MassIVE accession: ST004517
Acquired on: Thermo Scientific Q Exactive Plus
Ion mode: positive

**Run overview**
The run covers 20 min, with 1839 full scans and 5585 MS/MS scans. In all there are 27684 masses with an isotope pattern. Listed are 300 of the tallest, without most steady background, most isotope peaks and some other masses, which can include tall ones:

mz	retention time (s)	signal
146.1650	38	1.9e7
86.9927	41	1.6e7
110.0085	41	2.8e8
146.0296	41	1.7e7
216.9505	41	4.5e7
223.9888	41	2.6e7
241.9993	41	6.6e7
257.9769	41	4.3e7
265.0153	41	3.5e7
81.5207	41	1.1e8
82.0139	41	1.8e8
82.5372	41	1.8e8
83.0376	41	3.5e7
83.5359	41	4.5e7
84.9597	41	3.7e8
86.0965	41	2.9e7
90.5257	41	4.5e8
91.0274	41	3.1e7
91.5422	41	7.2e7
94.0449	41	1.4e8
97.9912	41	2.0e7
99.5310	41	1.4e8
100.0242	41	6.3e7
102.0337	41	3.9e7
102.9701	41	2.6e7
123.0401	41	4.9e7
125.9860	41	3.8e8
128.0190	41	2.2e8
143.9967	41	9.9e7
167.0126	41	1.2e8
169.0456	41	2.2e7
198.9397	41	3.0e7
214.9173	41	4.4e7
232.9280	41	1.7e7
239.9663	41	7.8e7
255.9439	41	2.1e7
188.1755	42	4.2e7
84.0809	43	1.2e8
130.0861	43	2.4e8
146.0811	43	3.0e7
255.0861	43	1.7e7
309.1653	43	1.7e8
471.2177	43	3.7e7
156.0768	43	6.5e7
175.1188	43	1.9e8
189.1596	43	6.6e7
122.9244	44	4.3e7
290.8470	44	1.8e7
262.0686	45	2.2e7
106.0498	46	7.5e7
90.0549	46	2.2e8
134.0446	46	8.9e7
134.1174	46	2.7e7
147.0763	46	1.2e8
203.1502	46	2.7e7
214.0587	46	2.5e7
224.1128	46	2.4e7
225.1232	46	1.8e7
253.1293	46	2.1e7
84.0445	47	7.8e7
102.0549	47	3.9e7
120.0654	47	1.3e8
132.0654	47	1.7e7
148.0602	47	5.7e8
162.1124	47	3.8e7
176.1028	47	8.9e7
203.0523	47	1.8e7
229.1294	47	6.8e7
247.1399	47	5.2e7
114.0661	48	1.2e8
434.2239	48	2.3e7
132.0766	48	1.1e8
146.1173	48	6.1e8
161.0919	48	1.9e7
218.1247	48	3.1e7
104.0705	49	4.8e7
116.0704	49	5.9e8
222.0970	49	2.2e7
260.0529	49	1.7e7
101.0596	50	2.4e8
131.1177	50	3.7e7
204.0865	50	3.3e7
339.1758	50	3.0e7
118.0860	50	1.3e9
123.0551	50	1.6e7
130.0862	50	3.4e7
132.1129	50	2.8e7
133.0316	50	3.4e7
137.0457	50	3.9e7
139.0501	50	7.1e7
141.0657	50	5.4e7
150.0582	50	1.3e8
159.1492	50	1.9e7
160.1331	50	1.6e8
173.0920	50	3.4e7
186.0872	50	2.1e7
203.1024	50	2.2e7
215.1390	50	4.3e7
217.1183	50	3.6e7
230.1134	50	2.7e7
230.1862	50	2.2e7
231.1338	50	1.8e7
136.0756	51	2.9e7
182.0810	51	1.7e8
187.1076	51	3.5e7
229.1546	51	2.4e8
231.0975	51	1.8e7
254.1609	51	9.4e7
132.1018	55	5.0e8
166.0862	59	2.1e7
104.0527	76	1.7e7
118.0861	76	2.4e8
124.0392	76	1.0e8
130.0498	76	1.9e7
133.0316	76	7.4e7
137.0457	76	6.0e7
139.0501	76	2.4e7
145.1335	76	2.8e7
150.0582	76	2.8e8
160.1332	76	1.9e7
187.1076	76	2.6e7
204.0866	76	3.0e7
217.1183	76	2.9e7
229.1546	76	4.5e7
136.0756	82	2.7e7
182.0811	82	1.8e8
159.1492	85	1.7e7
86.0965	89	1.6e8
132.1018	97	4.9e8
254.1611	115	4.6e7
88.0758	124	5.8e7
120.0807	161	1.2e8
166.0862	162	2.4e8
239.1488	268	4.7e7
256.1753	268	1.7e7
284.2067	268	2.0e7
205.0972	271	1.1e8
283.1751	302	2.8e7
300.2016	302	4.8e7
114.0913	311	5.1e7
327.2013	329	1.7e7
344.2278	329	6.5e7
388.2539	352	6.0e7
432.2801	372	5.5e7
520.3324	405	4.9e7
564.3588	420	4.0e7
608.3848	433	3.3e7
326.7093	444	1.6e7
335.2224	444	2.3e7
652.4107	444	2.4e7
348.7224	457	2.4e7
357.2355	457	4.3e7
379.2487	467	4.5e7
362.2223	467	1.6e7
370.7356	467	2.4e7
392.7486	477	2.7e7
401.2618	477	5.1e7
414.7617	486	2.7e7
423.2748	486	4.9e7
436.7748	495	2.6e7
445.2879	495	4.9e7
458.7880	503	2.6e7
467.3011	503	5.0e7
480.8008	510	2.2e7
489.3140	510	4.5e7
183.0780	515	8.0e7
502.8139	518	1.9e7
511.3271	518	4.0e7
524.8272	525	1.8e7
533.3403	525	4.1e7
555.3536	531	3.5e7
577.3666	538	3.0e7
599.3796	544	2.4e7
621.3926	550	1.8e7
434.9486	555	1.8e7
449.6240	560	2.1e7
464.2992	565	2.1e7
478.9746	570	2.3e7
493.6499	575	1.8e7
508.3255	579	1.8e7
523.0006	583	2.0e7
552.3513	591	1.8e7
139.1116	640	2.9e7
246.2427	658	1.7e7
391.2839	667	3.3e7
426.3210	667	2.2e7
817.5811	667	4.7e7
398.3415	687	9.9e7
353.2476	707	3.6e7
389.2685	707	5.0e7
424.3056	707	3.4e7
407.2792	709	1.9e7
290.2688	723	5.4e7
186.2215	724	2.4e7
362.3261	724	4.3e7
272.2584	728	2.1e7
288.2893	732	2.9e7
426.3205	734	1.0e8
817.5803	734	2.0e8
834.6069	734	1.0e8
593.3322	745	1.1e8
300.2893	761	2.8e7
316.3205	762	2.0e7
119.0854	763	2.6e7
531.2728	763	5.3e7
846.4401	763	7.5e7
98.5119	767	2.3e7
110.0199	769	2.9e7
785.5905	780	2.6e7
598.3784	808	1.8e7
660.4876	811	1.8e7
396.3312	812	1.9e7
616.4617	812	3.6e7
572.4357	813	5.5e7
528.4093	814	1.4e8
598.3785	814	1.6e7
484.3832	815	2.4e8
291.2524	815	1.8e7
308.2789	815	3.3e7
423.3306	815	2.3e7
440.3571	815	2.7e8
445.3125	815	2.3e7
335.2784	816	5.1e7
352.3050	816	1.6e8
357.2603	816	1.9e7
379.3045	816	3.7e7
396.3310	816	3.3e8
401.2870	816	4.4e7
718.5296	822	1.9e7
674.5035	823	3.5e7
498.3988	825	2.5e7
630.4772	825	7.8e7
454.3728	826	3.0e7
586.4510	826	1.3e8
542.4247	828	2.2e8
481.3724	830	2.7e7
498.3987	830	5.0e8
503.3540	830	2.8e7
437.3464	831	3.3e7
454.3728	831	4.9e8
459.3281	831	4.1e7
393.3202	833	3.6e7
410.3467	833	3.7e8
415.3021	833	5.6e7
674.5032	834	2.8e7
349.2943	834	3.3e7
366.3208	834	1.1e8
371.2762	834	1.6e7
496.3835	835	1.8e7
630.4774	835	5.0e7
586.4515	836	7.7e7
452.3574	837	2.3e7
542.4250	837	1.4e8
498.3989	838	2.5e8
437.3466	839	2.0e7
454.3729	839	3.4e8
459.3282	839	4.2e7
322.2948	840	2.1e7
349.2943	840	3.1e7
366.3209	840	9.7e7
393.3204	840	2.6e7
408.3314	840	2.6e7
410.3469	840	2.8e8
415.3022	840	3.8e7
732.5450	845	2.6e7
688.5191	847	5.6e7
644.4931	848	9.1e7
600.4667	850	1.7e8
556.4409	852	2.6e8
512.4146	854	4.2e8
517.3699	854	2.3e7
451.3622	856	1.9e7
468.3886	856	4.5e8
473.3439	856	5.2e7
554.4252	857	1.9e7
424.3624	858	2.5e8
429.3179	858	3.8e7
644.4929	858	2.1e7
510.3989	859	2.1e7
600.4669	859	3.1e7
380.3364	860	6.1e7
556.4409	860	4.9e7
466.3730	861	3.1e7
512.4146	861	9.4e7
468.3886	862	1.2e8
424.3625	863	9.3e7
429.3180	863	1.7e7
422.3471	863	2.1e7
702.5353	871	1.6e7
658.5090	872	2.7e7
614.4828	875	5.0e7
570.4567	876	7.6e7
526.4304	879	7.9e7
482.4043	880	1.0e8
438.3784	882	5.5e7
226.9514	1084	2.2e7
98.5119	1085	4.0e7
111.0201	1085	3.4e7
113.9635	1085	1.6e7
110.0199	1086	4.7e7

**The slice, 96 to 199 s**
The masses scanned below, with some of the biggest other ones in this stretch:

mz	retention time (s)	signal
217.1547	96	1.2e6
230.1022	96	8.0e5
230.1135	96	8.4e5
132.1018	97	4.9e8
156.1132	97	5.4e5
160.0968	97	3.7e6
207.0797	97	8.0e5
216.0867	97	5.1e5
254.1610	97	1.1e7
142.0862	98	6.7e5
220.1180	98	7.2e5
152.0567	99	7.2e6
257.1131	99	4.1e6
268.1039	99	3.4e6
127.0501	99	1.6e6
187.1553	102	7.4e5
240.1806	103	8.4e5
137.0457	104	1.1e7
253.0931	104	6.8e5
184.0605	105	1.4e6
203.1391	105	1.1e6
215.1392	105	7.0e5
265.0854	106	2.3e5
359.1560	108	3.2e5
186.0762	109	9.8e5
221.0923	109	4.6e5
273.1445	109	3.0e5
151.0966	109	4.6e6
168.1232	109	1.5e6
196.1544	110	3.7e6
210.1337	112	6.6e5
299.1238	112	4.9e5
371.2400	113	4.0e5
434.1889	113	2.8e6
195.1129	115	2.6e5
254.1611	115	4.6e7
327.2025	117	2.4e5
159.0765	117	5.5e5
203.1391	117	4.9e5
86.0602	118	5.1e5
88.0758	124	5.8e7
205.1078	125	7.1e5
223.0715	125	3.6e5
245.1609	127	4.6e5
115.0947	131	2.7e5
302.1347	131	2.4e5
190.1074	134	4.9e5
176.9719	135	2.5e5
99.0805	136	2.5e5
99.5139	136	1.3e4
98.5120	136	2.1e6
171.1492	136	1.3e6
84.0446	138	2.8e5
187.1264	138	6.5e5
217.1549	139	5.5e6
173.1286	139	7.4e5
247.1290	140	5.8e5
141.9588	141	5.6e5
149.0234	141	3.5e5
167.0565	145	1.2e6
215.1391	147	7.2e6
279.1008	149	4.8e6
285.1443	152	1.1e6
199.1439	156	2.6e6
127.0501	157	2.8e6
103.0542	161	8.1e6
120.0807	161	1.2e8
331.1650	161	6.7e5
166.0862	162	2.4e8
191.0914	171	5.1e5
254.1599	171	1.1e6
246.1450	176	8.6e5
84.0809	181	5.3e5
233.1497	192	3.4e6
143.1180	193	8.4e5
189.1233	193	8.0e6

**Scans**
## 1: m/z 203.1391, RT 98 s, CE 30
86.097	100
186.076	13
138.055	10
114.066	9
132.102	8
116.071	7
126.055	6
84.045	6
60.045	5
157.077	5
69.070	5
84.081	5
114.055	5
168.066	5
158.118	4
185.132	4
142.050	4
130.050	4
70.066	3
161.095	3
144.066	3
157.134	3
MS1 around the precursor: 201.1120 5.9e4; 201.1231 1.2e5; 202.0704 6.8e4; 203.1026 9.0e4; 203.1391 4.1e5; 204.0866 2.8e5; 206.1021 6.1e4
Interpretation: C9H19N2O3+; most likely C9H18N2O3 as [M+H]+. No structure assigned. Class: Carboxylic acids and derivatives.
Chance of each structure for C9H18N2O3 [M+H]+: Leu-ala, CC(C)CC(N)C(=O)NC(C)C(=O)O, p=21%; H-ile-ala-oh, CCC(C)C(N)C(=O)NC(C)C(=O)O, p=6%; not listed, p=73%
Assigned peaks: 60.045 C2H6NO+; 69.070 C5H9+; 84.045 C4H6NO+; 84.081 C5H10N+; 86.097 C5H12N+; 114.055 C5H8NO2+; 116.071 C5H10NO2+; 126.055 C6H8NO2+; 132.102 C6H14NO2+; 158.118 C8H16NO2+

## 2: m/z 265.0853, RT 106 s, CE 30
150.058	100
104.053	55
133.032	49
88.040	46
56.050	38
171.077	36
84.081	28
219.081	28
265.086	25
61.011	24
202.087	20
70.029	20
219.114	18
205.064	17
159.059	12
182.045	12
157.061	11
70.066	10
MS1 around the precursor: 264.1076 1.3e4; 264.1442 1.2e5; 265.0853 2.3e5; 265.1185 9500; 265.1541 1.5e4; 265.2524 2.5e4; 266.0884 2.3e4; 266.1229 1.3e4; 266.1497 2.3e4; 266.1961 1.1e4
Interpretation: C9H17N2O5S+; most likely C9H16N2O5S as [M+H]+. No structure assigned. Class: Carboxylic acids and derivatives.
Chance of each structure for C9H16N2O5S [M+H]+: Asp-Met, CSCCC(NC(=O)C(N)CC(=O)O)C(=O)O, p=47%; not listed, p=53%
Assigned peaks: 56.050 C3H6N+; 61.011 C2H5S+; 70.029 C3H4NO+; 70.066 C4H8N+; 84.081 C5H10N+; 88.040 C3H6NO2+; 104.053 C4H10NS+; 133.032 C5H9O2S+; 150.058 C5H12NO2S+; 157.061 C6H9N2O3+; 159.059 C6H11N2OS+; 171.077 C7H11N2O3+; 182.045 C8H8NO4+; 205.064 C7H13N2O3S+; 219.081 C8H15N2O3S+; 265.086 precursor

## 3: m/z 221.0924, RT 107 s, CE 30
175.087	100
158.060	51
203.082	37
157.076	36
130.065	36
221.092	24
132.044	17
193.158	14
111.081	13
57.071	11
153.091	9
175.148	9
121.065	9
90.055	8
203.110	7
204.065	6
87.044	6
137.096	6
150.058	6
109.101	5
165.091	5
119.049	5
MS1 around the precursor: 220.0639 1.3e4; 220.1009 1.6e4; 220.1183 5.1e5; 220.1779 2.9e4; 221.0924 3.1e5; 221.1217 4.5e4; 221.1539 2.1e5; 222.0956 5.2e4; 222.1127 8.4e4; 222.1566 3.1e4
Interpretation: Composition C11H13N2O3+; not identified further.
Assigned peaks: 57.071 C4H9+; 87.044 C4H7O2+; 90.055 C3H8NO2+; 109.101 C8H13+; 111.081 C7H11O+; 119.049 C8H7O+; 121.065 C8H9O+; 130.065 C9H8N+; 132.044 C8H6NO+; 137.096 C9H13O+; 153.091 C9H13O2+; 157.076 C10H9N2+; 158.060 C10H8NO+; 165.091 C10H13O2+; 175.087 C10H11N2O+; 203.082 C11H11N2O2+; 204.065 C11H10NO3+; 221.092 precursor

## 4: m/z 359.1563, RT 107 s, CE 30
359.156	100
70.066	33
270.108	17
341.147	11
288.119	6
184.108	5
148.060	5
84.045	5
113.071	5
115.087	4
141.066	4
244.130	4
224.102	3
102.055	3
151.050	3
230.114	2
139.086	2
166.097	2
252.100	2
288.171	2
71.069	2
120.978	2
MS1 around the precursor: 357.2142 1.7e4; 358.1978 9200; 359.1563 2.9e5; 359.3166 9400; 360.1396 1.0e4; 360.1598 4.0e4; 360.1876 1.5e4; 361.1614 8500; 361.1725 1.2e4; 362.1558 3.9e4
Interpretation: Tentative composition C14H23N4O7+.
Assigned peaks: 70.066 C4H8N+; 84.045 C4H6NO+; 102.055 C4H8NO2+; 113.071 C5H9N2O+; 115.087 C5H11N2O+; 139.086 C7H11N2O+; 141.066 C6H9N2O2+; 148.060 C5H10NO4+; 151.050 C7H7N2O2+; 166.097 C8H12N3O+; 184.108 C8H14N3O2+; 230.114 C9H16N3O4+; 244.130 C10H18N3O4+; 270.108 C11H16N3O5+; 288.119 C11H18N3O6+; 341.147 C14H21N4O6+; 359.156 precursor

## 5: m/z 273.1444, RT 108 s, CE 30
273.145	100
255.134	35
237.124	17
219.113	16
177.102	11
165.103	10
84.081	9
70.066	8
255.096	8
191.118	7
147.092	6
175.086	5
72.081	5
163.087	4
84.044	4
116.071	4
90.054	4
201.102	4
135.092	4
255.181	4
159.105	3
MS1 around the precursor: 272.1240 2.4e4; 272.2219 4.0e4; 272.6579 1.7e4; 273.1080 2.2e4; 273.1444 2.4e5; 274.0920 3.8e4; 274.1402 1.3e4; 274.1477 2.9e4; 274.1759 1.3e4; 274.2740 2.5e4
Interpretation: C12H21N2O5+; most likely C12H20N2O5 as [M+H]+. No structure assigned. Class: Diazines.
Chance of each structure for C12H20N2O5 [M+H]+: 4-[5-(3,4-dihydroxybutyl)pyrazin-2-yl]butane-1,2,3-triol, OCC(O)CCc1cnc(CC(O)C(O)CO)cn1, p=22%; 1-[6-(4-hydroxybutyl)pyrazin-2-yl]butane-1,2,3,4-tetrol, OCCCCc1cncc(C(O)C(O)C(O)CO)n1, p=6%; 4-[6-(2,3-dihydroxybutyl)pyrazin-2-yl]butane-1,2,3-triol, CC(O)C(O)Cc1cncc(CC(O)C(O)CO)n1, p=4%; 4-[5-(2,3-dihydroxybutyl)pyrazin-2-yl]butane-1,2,3-triol, CC(O)C(O)Cc1cnc(CC(O)C(O)CO)cn1, p=3%; not listed, p=65%
Assigned peaks: 70.066 C4H8N+; 72.081 C4H10N+; 84.044 C4H6NO+; 84.081 C5H10N+; 90.054 C3H8NO2+; 116.071 C5H10NO2+; 135.092 C8H11N2+; 147.092 C9H11N2+; 163.087 C9H11N2O+; 165.103 C9H13N2O+; 175.086 C10H11N2O+; 177.102 C10H13N2O+; 191.118 C11H15N2O+; 201.102 C12H13N2O+; 219.113 C12H15N2O2+; 237.124 C12H17N2O3+; 255.134 C12H19N2O4+; 273.145 precursor

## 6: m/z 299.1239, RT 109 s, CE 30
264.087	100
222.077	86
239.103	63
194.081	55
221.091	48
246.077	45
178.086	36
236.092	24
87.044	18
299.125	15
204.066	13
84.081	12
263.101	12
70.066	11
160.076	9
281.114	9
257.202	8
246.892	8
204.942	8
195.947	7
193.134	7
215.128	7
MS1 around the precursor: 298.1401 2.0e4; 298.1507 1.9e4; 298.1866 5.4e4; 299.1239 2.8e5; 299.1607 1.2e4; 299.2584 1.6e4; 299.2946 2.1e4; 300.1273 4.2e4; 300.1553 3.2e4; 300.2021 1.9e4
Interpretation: Composition C13H19N2O6+; not identified further.
Assigned peaks: 70.066 C4H8N+; 84.081 C5H10N+; 87.044 C4H7O2+; 160.076 C10H10NO+; 178.086 C10H12NO2+; 193.134 C11H17N2O+; 194.081 C10H12NO3+; 204.066 C11H10NO3+; 215.128 C11H19O4+; 221.091 C11H13N2O3+; 222.077 C11H12NO4+; 236.092 C12H14NO4+; 239.103 C11H15N2O4+; 246.077 C13H12NO4+; 264.087 C13H14NO5+; 281.114 C13H17N2O5+; 299.125 precursor

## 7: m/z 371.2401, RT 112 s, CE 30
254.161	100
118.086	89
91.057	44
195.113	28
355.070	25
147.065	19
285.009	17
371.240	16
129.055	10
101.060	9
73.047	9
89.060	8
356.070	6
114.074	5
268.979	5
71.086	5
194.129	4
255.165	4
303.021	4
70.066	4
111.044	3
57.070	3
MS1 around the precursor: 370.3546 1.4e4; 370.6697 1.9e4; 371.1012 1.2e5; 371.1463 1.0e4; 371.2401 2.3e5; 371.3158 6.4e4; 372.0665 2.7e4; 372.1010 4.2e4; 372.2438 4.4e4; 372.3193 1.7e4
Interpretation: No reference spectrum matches. No confident formula. By mass alone: 147.065 C6H11O4+, 129.055 C6H9O3+, 118.086 C5H12NO2+, 101.060 C5H9O2+, 89.060 C4H9O2+. The spectrum may be mixed.

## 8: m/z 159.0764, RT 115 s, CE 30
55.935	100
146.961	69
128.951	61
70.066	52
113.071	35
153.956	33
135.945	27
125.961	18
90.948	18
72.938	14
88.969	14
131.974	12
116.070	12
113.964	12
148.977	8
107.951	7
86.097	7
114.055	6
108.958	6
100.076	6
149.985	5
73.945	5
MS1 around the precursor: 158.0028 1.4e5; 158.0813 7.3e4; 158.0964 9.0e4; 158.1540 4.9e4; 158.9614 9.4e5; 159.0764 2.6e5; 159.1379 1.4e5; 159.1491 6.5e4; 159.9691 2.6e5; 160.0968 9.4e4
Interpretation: Reads as inorganic or metal-containing ion. The spectrum may be mixed.

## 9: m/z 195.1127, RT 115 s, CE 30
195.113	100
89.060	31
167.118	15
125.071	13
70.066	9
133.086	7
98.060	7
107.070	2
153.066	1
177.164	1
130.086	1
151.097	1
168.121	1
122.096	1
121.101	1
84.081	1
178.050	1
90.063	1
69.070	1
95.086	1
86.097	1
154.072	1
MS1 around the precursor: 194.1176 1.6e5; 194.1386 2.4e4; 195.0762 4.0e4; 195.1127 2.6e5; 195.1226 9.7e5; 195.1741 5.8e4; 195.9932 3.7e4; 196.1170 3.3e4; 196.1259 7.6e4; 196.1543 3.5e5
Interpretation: Tentative composition C10H15N2O2+. The spectrum may be mixed.
Chance of each structure for C10H14N2O2 [M+H]+: O=C1C2CCCN2C(=O)C2CCCN12, p=17%; not listed, p=83%
Assigned peaks: 70.066 C4H8N+; 98.060 C5H8NO+; 125.071 C6H9N2O+; 153.066 C7H9N2O2+; 167.118 C9H15N2O+; 195.113 precursor

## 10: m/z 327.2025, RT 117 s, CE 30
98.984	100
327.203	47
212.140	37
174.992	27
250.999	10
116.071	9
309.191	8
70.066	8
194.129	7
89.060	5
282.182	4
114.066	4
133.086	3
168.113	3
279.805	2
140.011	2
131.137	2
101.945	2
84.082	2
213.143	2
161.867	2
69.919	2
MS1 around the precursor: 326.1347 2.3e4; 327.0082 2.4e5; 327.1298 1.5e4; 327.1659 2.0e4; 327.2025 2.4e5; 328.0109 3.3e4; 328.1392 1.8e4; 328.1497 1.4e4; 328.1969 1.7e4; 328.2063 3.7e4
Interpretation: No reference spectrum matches. No confident formula. By mass alone: 116.071 C5H10NO2+, 89.060 C4H9O2+, 70.066 C4H8N+. The spectrum may be mixed.

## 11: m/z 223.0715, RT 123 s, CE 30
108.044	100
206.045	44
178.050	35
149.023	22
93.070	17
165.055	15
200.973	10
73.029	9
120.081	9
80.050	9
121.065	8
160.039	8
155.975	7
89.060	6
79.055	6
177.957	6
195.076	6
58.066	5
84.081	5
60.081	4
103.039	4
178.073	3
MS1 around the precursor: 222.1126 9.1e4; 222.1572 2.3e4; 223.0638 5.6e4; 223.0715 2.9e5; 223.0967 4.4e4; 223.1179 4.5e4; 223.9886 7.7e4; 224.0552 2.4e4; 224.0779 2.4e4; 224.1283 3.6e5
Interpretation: C10H11N2O4+; most likely C10H10N2O4 as [M+H]+. No structure assigned.
Assigned peaks: 73.029 C3H5O2+; 79.055 C6H7+; 80.050 C5H6N+; 93.070 C7H9+; 103.039 C4H7O3+; 108.044 C6H6NO+; 120.081 C8H10N+; 121.065 C8H9O+; 149.023 C8H5O3+; 160.039 C9H6NO2+; 165.055 C9H9O3+; 178.050 C9H8NO3+; 195.076 C9H11N2O3+; 206.045 C10H8NO4+

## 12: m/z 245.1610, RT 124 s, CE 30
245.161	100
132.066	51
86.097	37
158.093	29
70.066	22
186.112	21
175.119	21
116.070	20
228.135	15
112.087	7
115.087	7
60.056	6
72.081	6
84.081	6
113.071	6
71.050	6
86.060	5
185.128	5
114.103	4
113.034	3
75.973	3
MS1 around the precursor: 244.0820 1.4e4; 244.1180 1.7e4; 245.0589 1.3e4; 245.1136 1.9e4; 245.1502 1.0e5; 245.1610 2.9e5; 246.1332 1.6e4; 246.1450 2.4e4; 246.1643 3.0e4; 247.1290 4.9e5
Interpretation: C10H21N4O3+; most likely C10H20N4O3 as [M+H]+. No structure assigned. Class: Carboxylic acids and derivatives.
Assigned peaks: 70.066 C4H8N+; 71.050 C4H7O+; 72.081 C4H10N+; 84.081 C5H10N+; 86.060 C4H8NO+; 86.097 C5H12N+; 112.087 C5H10N3+; 113.034 C4H5N2O2+; 113.071 C5H9N2O+; 114.103 C5H12N3+; 115.087 C5H11N2O+; 116.070 C5H10NO2+; 132.066 C5H10NO3+; 158.093 C6H12N3O2+; 175.119 C6H15N4O2+; 185.128 C9H17N2O2+; 186.112 C9H16NO3+; 245.161 precursor

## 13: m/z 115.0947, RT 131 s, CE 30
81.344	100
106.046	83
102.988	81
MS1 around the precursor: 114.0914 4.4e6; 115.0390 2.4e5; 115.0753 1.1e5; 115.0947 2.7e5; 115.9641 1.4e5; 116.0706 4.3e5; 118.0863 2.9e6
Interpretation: Tentative composition C6H12NO+. What was isolated is the M+1 isotope of that ion. The spectrum may be mixed.

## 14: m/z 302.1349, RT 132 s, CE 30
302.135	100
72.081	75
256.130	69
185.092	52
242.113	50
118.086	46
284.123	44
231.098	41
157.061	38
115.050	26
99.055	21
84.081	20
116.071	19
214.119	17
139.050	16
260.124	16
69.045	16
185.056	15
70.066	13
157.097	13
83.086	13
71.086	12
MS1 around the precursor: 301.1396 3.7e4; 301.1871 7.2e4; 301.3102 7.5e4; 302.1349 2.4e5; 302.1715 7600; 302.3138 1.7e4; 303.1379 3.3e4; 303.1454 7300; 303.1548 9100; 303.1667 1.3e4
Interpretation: Composition C12H20N3O6+; not identified further.
Chance of each structure: CC(=O)C(=O)NC(CC(N)=O)C(=O)NC(C(=O)O)C(C)C as [M+H]+ (in silico), p=7%; Asp-Ser-Val, CC(C)C(NC(=O)C(CO)NC(=O)C(N)CC(=O)O)C(=O)O as [M+H-H2O]+, p=5%; C=C(N)C(=O)NC(CC(=O)O)C(=O)NC(C(=O)O)C(C)C as [M+H]+ (in silico), p=4%; not listed, p=84%
Assigned peaks: 69.045 C3H5N2+; 70.066 C4H8N+; 71.086 C5H11+; 72.081 C4H10N+; 83.086 C6H11+; 84.081 C5H10N+; 99.055 C4H7N2O+; 115.050 C4H7N2O2+; 116.071 C5H10NO2+; 118.086 C5H12NO2+; 139.050 C6H7N2O2+; 157.061 C6H9N2O3+; 157.097 C7H13N2O2+; 185.056 C7H9N2O4+; 185.092 C8H13N2O3+; 214.119 C9H16N3O3+; 231.098 C9H15N2O5+; 242.113 C10H16N3O4+; 256.130 C11H18N3O4+; 260.124 C10H18N3O5+; 284.123 C12H18N3O5+; 302.135 precursor

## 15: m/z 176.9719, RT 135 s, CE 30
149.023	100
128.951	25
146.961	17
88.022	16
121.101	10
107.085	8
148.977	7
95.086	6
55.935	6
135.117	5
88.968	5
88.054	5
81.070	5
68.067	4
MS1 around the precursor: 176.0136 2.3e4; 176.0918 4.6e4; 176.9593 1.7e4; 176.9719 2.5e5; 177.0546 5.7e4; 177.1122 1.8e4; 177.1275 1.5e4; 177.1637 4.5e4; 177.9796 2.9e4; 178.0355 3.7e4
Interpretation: Reads as inorganic or metal-containing ion.

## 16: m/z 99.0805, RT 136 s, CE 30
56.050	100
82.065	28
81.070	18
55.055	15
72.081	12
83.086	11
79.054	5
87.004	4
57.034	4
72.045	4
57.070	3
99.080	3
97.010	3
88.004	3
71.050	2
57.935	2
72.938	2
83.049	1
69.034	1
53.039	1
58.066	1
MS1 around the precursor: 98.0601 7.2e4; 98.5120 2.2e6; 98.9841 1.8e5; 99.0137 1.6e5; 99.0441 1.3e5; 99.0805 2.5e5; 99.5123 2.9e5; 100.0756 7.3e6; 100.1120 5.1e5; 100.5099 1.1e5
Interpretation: C6H11O+; most likely C6H10O as [M+H]+. No structure assigned. Much of the strong signal is not assigned to this ion. The spectrum may be mixed.

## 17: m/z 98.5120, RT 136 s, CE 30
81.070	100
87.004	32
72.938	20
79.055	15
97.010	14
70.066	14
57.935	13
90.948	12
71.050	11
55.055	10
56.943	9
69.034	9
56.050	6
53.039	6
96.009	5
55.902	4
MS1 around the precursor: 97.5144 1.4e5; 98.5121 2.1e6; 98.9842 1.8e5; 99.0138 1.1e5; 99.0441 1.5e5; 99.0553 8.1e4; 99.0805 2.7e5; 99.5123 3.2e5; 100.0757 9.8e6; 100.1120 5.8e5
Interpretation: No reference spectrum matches. No confident formula.

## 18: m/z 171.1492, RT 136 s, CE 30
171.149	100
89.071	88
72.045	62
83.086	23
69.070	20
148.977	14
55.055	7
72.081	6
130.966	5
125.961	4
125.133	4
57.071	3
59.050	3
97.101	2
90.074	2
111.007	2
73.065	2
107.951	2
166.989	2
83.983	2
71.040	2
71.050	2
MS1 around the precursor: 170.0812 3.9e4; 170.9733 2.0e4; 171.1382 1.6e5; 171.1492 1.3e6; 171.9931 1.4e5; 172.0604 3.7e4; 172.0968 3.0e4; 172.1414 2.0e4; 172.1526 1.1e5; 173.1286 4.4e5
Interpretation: C9H19N2O+; most likely C9H18N2O as [M+H]+. No structure assigned.
Chance of each structure for C9H18N2O [M+H]+: 3-Cyclohexyl-1,1-dimethylurea, CN(C)C(=O)NC1CCCCC1, p=27%; not listed, p=73%
Assigned peaks: 55.055 C4H7+; 69.070 C5H9+; 72.045 C3H6NO+; 72.081 C4H10N+; 83.086 C6H11+; 89.071 C3H9N2O+; 171.149 precursor

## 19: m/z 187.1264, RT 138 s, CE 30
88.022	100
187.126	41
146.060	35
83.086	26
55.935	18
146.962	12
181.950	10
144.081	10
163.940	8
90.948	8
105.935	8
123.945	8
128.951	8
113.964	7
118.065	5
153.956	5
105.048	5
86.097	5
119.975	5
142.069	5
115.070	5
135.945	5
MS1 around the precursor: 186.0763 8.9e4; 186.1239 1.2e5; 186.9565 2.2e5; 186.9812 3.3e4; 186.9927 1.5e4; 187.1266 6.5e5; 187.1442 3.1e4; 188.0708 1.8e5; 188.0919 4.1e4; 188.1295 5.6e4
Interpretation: [M+H]+ of C9H18N2S; a weak lead is 3-cyclohexyl-1,1-dimethylthiourea, CN(C)C(=S)NC1CCCCC1 or something close to it.
Chance of each structure for C9H18N2S [M+H]+: 3-cyclohexyl-1,1-dimethylthiourea, CN(C)C(=S)NC1CCCCC1, p=34%; not listed, p=66%
Assigned peaks: 83.086 C6H11+; 86.097 C5H12N+; 88.022 C3H6NS+; 105.048 C3H9N2S+; 142.069 C7H12NS+; 187.126 precursor

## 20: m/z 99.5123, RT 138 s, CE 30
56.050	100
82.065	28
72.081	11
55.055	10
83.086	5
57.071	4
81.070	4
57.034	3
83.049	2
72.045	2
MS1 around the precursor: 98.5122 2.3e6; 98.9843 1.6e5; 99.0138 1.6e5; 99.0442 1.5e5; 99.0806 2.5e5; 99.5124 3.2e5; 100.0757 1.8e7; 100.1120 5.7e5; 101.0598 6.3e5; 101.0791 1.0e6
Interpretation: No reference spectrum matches. No confident formula. The spectrum may be mixed.

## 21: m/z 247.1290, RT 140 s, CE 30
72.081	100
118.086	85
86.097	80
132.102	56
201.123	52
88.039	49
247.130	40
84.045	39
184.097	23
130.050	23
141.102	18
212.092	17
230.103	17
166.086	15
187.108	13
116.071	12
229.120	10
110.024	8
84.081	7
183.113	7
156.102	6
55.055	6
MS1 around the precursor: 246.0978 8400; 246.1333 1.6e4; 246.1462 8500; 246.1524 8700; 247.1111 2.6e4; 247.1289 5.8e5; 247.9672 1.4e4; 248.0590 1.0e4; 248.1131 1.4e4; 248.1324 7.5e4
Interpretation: C10H19N2O5+; most likely C10H18N2O5 as [M+H]+. No structure assigned. Class: Carboxylic acids and derivatives.
Chance of each structure for C10H18N2O5 [M+H]+: gamma-glutamylvaline, CC(C)C(NC(=O)CCC(N)C(=O)O)C(=O)O, p=25%; H-glu-val-oh, CC(C)C(NC(=O)C(N)CCC(=O)O)C(=O)O, p=7%; Asp-Ile, CCC(C)C(NC(=O)C(N)CC(=O)O)C(=O)O, p=5%; 2-amino-5-[[(1S)-1-carboxybutyl]amino]-5-oxopentanoic acid, CCCC(NC(=O)CCC(N)C(=O)O)C(=O)O, p=4%; not listed, p=59%
Assigned peaks: 55.055 C4H7+; 72.081 C4H10N+; 84.045 C4H6NO+; 84.081 C5H10N+; 86.097 C5H12N+; 88.039 C3H6NO2+; 110.024 C5H4NO2+; 116.071 C5H10NO2+; 118.086 C5H12NO2+; 130.050 C5H8NO3+; 132.102 C6H14NO2+; 141.102 C7H13N2O+; 156.102 C8H14NO2+; 166.086 C9H12NO2+; 183.113 C9H15N2O2+; 184.097 C9H14NO3+; 187.108 C8H15N2O3+; 201.123 C9H17N2O3+; 212.092 C10H14NO4+; 230.103 C10H16NO5+; 247.130 precursor

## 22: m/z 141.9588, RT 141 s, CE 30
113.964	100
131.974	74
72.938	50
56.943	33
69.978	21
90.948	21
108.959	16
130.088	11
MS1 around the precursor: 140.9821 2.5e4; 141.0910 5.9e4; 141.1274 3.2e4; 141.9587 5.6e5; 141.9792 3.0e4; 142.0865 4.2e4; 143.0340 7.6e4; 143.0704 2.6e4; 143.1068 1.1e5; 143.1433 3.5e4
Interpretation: Reads as inorganic or metal-containing ion.

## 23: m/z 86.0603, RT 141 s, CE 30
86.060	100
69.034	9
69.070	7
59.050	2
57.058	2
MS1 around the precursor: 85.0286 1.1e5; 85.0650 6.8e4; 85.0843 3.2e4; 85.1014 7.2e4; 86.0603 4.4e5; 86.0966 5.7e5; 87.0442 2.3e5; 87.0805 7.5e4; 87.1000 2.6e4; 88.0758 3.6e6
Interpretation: Tentative composition C4H8NO+. The spectrum may be mixed.
Chance of each structure for C4H7NO [M+H]+: cyclopropanecarboxamide, NC(=O)C1CC1, p=26%; Methacrylamide, C=C(C)C(N)=O, p=4%; crotonoamide, CC=CC(N)=O, p=4%; not listed, p=66%
Assigned peaks: 59.050 C3H7O+; 69.034 C4H5O+; 86.060 precursor

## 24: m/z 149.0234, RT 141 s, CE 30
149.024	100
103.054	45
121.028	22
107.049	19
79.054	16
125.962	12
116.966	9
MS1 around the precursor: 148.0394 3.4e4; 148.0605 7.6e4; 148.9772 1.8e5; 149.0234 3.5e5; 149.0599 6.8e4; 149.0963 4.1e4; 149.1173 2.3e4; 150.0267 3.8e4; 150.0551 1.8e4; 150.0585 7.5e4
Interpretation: Composition C8H5O3+; not identified further. A better scan would help confirm this. The spectrum may be mixed.

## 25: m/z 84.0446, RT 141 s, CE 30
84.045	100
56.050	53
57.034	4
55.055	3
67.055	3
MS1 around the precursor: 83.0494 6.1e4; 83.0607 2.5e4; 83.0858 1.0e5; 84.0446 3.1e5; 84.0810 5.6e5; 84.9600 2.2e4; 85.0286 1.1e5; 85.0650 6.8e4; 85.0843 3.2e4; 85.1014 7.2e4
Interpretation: C4H6NO+; most likely C4H5NO as [M+H]+. No structure assigned. A better scan would help confirm this. The spectrum may be mixed.
Assigned peaks: 56.050 C3H6N+; 57.034 C3H5O+; 84.045 precursor

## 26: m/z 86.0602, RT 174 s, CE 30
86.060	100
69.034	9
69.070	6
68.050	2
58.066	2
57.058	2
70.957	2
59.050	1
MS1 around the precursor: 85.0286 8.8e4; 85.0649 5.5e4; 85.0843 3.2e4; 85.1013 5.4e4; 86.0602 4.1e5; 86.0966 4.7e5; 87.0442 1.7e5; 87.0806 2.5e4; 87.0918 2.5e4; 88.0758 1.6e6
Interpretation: C4H8NO+; most likely C4H7NO as [M+H]+. No structure assigned.
Chance of each structure: 2-Pyrrolidinone, OC1=NCCC1 as [M+H]+, p=12%; gamma-Aminobutyric acid, NCCCC(=O)O as [M+H-H2O]+, p=4%; not listed, p=84%
Assigned peaks: 58.066 C3H8N+; 59.050 C3H7O+; 68.050 C4H6N+; 69.034 C4H5O+; 86.060 precursor

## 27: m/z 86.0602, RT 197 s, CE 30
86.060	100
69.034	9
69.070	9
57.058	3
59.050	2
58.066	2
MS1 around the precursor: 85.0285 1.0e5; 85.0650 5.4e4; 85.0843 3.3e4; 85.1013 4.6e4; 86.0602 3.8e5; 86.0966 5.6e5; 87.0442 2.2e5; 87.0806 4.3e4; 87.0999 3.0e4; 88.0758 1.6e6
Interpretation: C4H8NO+; most likely C4H7NO as [M+H]+. No structure assigned.
Chance of each structure: 2-Pyrrolidinone, OC1=NCCC1 as [M+H]+, p=12%; gamma-Aminobutyric acid, NCCCC(=O)O as [M+H-H2O]+, p=4%; not listed, p=84%
Assigned peaks: 58.066 C3H8N+; 59.050 C3H7O+; 69.034 C4H5O+; 86.060 precursor

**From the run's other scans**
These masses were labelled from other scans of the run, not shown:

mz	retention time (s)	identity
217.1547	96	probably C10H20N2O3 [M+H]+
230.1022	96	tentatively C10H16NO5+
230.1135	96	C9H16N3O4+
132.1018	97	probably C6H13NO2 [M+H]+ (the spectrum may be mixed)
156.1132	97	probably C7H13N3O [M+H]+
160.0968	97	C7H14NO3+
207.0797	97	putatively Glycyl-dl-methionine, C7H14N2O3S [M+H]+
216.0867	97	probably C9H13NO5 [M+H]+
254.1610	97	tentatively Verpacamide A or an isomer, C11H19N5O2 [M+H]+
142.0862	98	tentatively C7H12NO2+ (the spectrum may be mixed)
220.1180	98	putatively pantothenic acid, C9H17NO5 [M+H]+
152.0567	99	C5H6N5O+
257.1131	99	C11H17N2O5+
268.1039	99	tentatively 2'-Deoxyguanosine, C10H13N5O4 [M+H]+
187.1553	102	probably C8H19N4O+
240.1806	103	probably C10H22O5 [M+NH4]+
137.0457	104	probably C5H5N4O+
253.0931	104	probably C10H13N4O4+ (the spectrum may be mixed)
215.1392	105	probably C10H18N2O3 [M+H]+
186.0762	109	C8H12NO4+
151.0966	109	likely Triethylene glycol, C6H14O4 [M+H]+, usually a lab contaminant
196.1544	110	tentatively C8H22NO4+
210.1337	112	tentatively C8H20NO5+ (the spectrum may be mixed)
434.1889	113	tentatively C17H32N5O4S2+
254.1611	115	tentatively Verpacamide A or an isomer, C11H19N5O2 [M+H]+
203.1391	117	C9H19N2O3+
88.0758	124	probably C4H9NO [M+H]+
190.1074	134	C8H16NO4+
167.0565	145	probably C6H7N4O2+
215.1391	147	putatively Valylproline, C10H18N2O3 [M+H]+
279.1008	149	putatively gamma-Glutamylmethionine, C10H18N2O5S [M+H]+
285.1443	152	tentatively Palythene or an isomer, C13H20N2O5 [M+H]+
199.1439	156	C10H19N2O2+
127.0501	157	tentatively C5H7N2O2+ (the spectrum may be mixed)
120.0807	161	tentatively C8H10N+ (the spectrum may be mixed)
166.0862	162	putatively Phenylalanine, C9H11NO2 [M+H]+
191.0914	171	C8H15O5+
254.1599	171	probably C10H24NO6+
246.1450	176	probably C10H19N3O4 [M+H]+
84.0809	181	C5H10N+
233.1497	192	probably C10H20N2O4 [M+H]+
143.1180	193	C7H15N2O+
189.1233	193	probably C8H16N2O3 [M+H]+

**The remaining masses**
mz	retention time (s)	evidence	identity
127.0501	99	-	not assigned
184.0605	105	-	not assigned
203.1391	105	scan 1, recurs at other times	probably C9H18N2O3 [M+H]+ (perhaps background, or a peak's tail)
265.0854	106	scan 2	probably C9H16N2O5S [M+H]+
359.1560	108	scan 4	tentatively C14H23N4O7+
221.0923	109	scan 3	C11H13N2O3+
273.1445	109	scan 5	probably C12H20N2O5 [M+H]+
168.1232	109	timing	probably [M+NH4]+ of the molecule that gives 151.0966 (likely Triethylene glycol), usually a lab contaminant
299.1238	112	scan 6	C13H19N2O6+
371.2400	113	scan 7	not assigned
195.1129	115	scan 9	tentatively C10H15N2O2+ (the spectrum may be mixed)
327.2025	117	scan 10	not assigned
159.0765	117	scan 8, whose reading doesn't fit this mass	not assigned
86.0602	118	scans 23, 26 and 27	probably C4H7NO [M+H]+
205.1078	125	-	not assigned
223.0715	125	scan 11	probably C10H10N2O4 [M+H]+
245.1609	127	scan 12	probably C10H20N4O3 [M+H]+
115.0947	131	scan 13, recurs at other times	perhaps an isotope peak of C6H12NO+ (perhaps background, or a peak's tail)
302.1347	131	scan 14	C12H20N3O6+
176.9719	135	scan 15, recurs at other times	probably an inorganic or metal-containing ion (perhaps background, or a peak's tail)
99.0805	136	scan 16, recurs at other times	probably C6H10O [M+H]+ (the spectrum may be mixed) (perhaps background, or a peak's tail)
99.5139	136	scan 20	not assigned
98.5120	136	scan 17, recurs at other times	not assigned (perhaps background, or a peak's tail)
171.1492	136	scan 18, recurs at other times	probably C9H18N2O [M+H]+ (perhaps background, or a peak's tail)
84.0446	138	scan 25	probably C4H5NO [M+H]+ (the spectrum may be mixed)
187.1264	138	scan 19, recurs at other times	tentatively 3-cyclohexyl-1,1-dimethylthiourea or an isomer, C9H18N2S [M+H]+ (perhaps background, or a peak's tail)
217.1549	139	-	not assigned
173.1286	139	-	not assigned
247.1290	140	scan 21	probably C10H18N2O5 [M+H]+
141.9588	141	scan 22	probably an inorganic or metal-containing ion
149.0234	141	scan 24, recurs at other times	probably C8H5O3+ (the spectrum may be mixed) (perhaps background, or a peak's tail)
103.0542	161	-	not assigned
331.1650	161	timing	probably [2M+H]+ of the molecule that gives 166.0862 (putatively Phenylalanine)

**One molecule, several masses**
- At 109 s, 2 masses probably come from one molecule, likely Triethylene glycol (C6H14O4), usually a lab contaminant: 151.0966 [M+H]+ and 168.1232 [M+NH4]+.
- At 162 s, 2 masses probably come from one molecule, putatively Phenylalanine (C9H11NO2): 166.0862 [M+H]+ and 331.1650 [2M+H]+.